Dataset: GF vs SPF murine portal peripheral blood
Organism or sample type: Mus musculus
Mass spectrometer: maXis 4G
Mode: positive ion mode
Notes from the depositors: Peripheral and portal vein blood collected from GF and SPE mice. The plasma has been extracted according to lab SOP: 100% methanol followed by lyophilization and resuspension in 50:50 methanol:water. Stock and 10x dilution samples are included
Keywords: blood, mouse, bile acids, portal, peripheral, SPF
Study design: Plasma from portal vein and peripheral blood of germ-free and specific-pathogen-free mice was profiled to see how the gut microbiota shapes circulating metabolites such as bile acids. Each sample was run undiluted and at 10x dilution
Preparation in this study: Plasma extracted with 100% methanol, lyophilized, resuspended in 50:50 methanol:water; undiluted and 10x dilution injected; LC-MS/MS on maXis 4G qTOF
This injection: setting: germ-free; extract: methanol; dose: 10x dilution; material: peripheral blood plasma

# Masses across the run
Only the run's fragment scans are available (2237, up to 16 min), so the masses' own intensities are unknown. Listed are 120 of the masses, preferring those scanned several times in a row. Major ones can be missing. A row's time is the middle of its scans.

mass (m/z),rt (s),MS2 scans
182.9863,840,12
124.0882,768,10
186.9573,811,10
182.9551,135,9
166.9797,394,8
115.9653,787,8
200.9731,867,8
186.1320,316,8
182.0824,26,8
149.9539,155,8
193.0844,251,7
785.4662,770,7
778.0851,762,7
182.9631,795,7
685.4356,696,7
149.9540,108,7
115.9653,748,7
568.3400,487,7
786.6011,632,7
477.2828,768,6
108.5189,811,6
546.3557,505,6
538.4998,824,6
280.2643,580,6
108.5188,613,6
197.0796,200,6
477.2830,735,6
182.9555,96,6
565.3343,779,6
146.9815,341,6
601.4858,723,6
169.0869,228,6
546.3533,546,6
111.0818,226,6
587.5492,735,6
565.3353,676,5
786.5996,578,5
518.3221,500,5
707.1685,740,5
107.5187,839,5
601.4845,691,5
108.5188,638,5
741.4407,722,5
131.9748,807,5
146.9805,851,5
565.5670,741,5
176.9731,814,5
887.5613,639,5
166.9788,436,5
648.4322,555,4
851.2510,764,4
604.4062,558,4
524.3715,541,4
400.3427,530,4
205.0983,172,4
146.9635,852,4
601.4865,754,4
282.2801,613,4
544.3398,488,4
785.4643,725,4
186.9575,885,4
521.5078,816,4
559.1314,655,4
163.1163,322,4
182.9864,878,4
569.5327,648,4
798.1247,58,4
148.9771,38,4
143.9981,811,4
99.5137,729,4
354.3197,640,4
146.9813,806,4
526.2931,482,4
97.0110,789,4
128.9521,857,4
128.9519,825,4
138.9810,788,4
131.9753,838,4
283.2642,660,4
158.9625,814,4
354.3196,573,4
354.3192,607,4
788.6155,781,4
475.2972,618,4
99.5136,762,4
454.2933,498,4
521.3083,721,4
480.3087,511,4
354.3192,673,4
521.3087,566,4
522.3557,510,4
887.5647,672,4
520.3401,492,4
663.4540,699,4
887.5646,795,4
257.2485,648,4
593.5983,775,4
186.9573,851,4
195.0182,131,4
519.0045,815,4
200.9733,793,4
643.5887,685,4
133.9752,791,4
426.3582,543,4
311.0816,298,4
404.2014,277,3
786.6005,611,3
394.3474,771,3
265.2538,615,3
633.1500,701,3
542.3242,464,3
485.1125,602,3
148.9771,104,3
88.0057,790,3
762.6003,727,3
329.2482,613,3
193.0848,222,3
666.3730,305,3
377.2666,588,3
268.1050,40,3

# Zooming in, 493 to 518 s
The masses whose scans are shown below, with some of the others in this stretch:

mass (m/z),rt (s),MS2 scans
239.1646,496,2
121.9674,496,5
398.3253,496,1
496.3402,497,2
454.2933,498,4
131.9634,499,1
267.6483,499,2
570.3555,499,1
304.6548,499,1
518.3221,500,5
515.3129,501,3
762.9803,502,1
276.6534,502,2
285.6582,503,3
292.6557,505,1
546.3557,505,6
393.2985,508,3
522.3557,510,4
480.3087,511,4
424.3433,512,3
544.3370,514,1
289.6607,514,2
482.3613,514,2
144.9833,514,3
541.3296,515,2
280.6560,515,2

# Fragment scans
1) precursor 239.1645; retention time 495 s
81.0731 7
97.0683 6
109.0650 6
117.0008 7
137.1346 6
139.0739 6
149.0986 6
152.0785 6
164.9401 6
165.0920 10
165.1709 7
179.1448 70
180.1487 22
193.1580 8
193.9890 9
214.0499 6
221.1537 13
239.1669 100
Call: Ion formula C14H23O3+; adduct and structure open.
Peak formulas, by exact mass: 109.0650 C7H9O+; 165.0920 C10H13O2+; 179.1448 C12H19O+; 221.1537 C14H21O2+; 239.1669 C14H23O3+ (precursor)
Ranked candidates for C14H22O3 [M+H]+: 3,4-Dimethyl-5-pentyl-2-furanpropanoic acid, CCCCCc1oc(CCC(=O)O)c(C)c1C: 9%; 4-acetyl-2,3-dibutyl-2H-furan-5-one, CCCCC1=C(C(C)=O)C(=O)OC1CCCC: 6%; none of these: 85%

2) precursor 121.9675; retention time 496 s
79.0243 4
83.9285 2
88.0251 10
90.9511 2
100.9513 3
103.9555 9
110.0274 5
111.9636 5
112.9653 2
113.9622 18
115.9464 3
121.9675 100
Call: Likely inorganic or metal-containing ion.

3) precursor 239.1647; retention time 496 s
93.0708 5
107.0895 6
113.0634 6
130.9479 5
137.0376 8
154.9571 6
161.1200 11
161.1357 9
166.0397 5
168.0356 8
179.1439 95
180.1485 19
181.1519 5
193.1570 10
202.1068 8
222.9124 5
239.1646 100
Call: Ion formula probably C14H23O3+.
Peak formulas, by exact mass: 93.0708 C7H9+; 179.1439 C12H19O+; 239.1646 C14H23O3+ (precursor)
Ranked candidates for C14H22O3 [M+H]+: (4,4,6,7-tetramethyl-2-oxo-7-bicyclo[4.2.0]octanyl) acetate, CC(=O)OC1(C)CC2C(=O)CC(C)(C)CC21C: 13%; none of these: 87%

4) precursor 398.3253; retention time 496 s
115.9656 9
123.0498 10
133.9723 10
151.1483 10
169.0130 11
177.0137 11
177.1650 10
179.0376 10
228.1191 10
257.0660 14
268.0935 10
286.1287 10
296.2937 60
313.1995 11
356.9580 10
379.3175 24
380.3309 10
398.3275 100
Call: Ion formula C23H44NO4+; adduct and structure open. A better scan would help confirm this.

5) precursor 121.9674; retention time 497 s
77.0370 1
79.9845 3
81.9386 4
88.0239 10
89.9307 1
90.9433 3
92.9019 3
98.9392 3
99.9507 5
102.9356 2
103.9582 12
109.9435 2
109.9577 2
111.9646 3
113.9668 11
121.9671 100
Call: Likely inorganic or metal-containing ion. A better scan would help confirm this.

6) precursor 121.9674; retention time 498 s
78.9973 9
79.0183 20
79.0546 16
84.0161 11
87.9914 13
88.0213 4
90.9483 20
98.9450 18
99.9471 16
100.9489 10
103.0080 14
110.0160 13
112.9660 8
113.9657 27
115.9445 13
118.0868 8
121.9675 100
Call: Likely inorganic or metal-containing ion. A better scan would help confirm this.

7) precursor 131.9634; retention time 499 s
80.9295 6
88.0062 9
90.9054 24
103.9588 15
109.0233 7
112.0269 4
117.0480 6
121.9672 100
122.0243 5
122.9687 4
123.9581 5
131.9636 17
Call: Likely inorganic or metal-containing ion.

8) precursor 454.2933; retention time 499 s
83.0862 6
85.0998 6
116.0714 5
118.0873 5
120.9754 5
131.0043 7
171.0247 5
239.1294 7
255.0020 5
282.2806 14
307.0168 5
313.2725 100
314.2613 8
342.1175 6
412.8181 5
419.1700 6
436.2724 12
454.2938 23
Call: Ion formula C21H45NO7P+; adduct and structure open.

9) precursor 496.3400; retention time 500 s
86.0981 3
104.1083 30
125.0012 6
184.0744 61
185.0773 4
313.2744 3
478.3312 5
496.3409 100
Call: Level 3: LPC 16:0 | C24H50NO7P | [M+H]+.
Peak formulas, by exact mass: 104.1083 C5H14NO+; 125.0012 C2H6O4P+; 184.0744 C5H15NO4P+; 313.2744 C19H37O3+; 478.3312 C24H49NO6P+; 496.3409 C24H51NO7P+ (precursor)

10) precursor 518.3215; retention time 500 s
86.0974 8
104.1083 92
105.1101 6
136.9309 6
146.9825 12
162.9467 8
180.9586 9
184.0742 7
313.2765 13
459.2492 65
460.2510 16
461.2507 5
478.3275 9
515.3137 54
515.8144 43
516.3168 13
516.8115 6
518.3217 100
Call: Appears at about the same time as scan 9, and together they fit one molecule, C24H50NO7P, as [M+H]+ there and [M+Na]+ here. Tentatively the lipid LPC 16:0 (C24H50NO7P, [M+Na]+).
Peak formulas, by exact mass: 86.0974 C5H12N+; 104.1083 C5H14NO+; 146.9825 C2H5NaO4P+; 313.2765 C19H37O3+; 459.2492 C21H41NaO7P+; 518.3217 C24H50NNaO7P+ (precursor)

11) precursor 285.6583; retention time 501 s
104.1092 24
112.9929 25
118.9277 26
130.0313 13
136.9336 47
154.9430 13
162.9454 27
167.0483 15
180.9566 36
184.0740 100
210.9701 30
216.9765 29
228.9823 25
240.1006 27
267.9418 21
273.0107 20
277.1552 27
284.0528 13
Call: No confident formula. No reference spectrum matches.

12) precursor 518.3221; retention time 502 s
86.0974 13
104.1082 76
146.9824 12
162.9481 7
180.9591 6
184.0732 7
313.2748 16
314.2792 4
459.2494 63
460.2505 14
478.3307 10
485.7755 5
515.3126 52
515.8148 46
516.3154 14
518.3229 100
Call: Appears at about the same time as scan 9, and together they fit one molecule, C24H50NO7P, as [M+H]+ there and [M+Na]+ here. Tentatively the lipid LPC 16:0 (C24H50NO7P, [M+Na]+).
Peak formulas, by exact mass: 86.0974 C5H12N+; 104.1082 C5H14NO+; 146.9824 C2H5NaO4P+; 313.2748 C19H37O3+; 459.2494 C21H41NaO7P+; 518.3229 C24H50NNaO7P+ (precursor)

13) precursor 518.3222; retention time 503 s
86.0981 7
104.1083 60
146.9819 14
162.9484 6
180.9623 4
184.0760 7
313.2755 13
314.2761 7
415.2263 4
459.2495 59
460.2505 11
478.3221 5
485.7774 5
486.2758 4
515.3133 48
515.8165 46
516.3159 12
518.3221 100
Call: Appears at about the same time as scan 9, and the two masses fit one molecule, C24H50NO7P, as [M+H]+ there and [M+Na]+ here. Tentatively the lipid LPC 16:0 (C24H50NO7P, [M+Na]+).
Peak formulas, by exact mass: 104.1083 C5H14NO+; 146.9819 C2H5NaO4P+; 184.0760 C12H10NO+; 313.2755 C19H37O3+; 415.2263 C19H37NaO6P+; 459.2495 C21H41NaO7P+

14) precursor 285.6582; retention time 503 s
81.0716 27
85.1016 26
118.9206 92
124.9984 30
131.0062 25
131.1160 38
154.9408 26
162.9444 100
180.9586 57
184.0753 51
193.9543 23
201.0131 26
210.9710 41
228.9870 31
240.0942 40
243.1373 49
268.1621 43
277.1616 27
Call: No confident formula. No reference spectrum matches.

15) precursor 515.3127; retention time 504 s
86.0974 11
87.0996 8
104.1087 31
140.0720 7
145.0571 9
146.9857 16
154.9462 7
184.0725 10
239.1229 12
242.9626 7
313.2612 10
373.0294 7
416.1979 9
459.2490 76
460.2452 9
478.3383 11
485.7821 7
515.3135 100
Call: No confident formula. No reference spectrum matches.

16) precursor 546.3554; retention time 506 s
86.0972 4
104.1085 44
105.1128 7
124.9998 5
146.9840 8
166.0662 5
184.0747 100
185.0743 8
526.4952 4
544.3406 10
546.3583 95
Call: Tentatively the lipid LPC 20:3 (C28H52NO7P, [M+H]+).
Peak formulas, by exact mass: 86.0972 C5H12N+; 104.1085 C5H14NO+; 124.9998 C2H6O4P+; 166.0662 C12H8N+; 184.0747 C5H15NO4P+; 546.3583 C28H53NO7P+ (precursor)

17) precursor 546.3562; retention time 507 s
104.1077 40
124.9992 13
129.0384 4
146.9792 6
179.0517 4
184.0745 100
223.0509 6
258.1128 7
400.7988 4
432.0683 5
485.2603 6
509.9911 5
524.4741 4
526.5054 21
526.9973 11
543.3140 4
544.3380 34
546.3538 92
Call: Ranked ion formulas (unconfirmed): C26H54NNaO7P+, score 0.15. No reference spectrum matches.

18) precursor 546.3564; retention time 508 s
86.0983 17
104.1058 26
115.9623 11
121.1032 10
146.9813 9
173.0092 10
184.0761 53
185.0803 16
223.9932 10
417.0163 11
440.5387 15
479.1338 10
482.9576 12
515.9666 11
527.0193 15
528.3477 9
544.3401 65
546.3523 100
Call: Losses from the precursor: H2O to 528.3477. No confident formula. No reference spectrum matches.

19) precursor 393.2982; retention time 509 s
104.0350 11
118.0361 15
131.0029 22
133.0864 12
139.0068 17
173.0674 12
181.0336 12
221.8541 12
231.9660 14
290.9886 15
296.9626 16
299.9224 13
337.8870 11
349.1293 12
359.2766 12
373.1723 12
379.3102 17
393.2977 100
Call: Ion formula probably C22H42NaO4+. This ion alone may not settle the call. Some main peaks are unassigned, so the spectrum may be mixed.

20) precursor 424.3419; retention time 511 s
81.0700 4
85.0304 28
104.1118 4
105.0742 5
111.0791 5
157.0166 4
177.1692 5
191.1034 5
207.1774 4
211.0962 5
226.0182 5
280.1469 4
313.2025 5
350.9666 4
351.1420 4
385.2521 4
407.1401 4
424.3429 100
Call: Ion formula C25H46NO4+; adduct and structure open. A better scan would help confirm this.

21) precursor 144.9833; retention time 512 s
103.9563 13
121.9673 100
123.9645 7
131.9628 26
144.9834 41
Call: Likely chromium adduct ion: CrC2H7NO3+. A better scan would help confirm this.

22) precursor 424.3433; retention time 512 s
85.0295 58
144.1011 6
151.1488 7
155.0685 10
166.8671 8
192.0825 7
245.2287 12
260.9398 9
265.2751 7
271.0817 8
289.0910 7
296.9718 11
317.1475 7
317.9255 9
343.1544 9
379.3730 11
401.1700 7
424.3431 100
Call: Ion formula probably C25H46NO4+.

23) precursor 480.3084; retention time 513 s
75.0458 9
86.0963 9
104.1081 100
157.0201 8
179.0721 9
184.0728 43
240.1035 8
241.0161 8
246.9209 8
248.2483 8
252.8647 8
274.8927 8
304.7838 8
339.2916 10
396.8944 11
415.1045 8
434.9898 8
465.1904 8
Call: Ion formula probably C23H47NO7P+.
Peak formulas, by exact mass: 86.0963 C5H12N+; 104.1081 C5H14NO+; 179.0721 C10H11O3+; 339.2916 C21H39O3+

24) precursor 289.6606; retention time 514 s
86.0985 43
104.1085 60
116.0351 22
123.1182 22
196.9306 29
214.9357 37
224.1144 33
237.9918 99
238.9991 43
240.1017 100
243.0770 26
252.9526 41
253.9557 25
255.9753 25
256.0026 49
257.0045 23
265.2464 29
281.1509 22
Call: No confident formula. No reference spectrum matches.

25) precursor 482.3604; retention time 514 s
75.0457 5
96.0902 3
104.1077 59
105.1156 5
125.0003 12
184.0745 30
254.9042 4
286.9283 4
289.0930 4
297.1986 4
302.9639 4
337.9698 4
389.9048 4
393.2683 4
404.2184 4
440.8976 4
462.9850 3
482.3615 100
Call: Probably LPC O-16:0, C24H52NO6P, as [M+H]+. A better scan would help confirm this.
Peak formulas, by exact mass: 104.1077 C5H14NO+; 125.0003 C2H6O4P+; 184.0745 C5H15NO4P+; 482.3615 C24H53NO6P+ (precursor)

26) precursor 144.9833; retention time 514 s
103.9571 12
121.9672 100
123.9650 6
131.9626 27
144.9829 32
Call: Likely chromium adduct ion: CrC2H7NO3+. A better scan would help confirm this.

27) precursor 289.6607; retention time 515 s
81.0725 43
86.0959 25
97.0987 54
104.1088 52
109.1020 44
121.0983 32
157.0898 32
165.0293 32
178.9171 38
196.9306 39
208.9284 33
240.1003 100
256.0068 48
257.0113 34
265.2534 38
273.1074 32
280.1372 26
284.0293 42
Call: No confident formula. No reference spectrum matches.

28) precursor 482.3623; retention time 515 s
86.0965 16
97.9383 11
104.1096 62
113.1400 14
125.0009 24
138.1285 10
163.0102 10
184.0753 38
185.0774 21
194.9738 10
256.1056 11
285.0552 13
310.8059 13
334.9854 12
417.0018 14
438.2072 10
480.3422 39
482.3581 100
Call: No confident formula. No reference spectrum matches.

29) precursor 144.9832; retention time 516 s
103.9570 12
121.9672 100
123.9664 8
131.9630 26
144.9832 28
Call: Likely chromium adduct ion: CrC2H7NO3+. A better scan would help confirm this.

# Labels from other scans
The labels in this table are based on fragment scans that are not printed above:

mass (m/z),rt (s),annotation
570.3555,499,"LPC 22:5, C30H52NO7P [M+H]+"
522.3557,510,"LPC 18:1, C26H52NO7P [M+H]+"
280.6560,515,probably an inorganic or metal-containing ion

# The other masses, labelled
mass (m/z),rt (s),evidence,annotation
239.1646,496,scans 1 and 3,C14H23O3+
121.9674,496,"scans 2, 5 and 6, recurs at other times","probably an inorganic or metal-containing ion (perhaps background, or a peak's tail)"
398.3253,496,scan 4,probably C23H44NO4+
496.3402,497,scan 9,"LPC 16:0, C24H50NO7P [M+H]+"
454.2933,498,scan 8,probably C21H45NO7P+
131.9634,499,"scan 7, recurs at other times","probably an inorganic or metal-containing ion (perhaps background, or a peak's tail)"
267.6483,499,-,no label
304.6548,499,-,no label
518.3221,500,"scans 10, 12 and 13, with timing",probably [M+Na]+ of the molecule that gives 496.3402 (LPC 16:0)
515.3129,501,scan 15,no label
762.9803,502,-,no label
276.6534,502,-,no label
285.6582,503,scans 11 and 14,no label
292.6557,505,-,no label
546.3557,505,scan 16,"tentatively LPC 20:3, C28H52NO7P [M+H]+"
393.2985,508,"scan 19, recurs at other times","tentatively C22H42NaO4+ (the spectrum may be mixed) (perhaps background, or a peak's tail)"
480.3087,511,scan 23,tentatively C23H47NO7P+
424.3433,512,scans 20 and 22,probably C25H46NO4+
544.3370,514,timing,probably [M+Na]+ of the molecule that gives 522.3557 (LPC 18:1)
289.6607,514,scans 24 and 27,no label
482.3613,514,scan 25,"likely LPC O-16:0, C24H52NO6P [M+H]+"
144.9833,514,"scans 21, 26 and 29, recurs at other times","probably a chromium adduct ion (perhaps background, or a peak's tail)"
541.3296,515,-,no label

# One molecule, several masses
- At 497 s, 2 masses probably come from one molecule, LPC 16:0 (C24H50NO7P): 496.3402 [M+H]+ and 518.3221 [M+Na]+.
- At 510 s, 2 masses probably come from one molecule, LPC 18:1 (C26H52NO7P): 522.3557 [M+H]+ and 544.3370 [M+Na]+.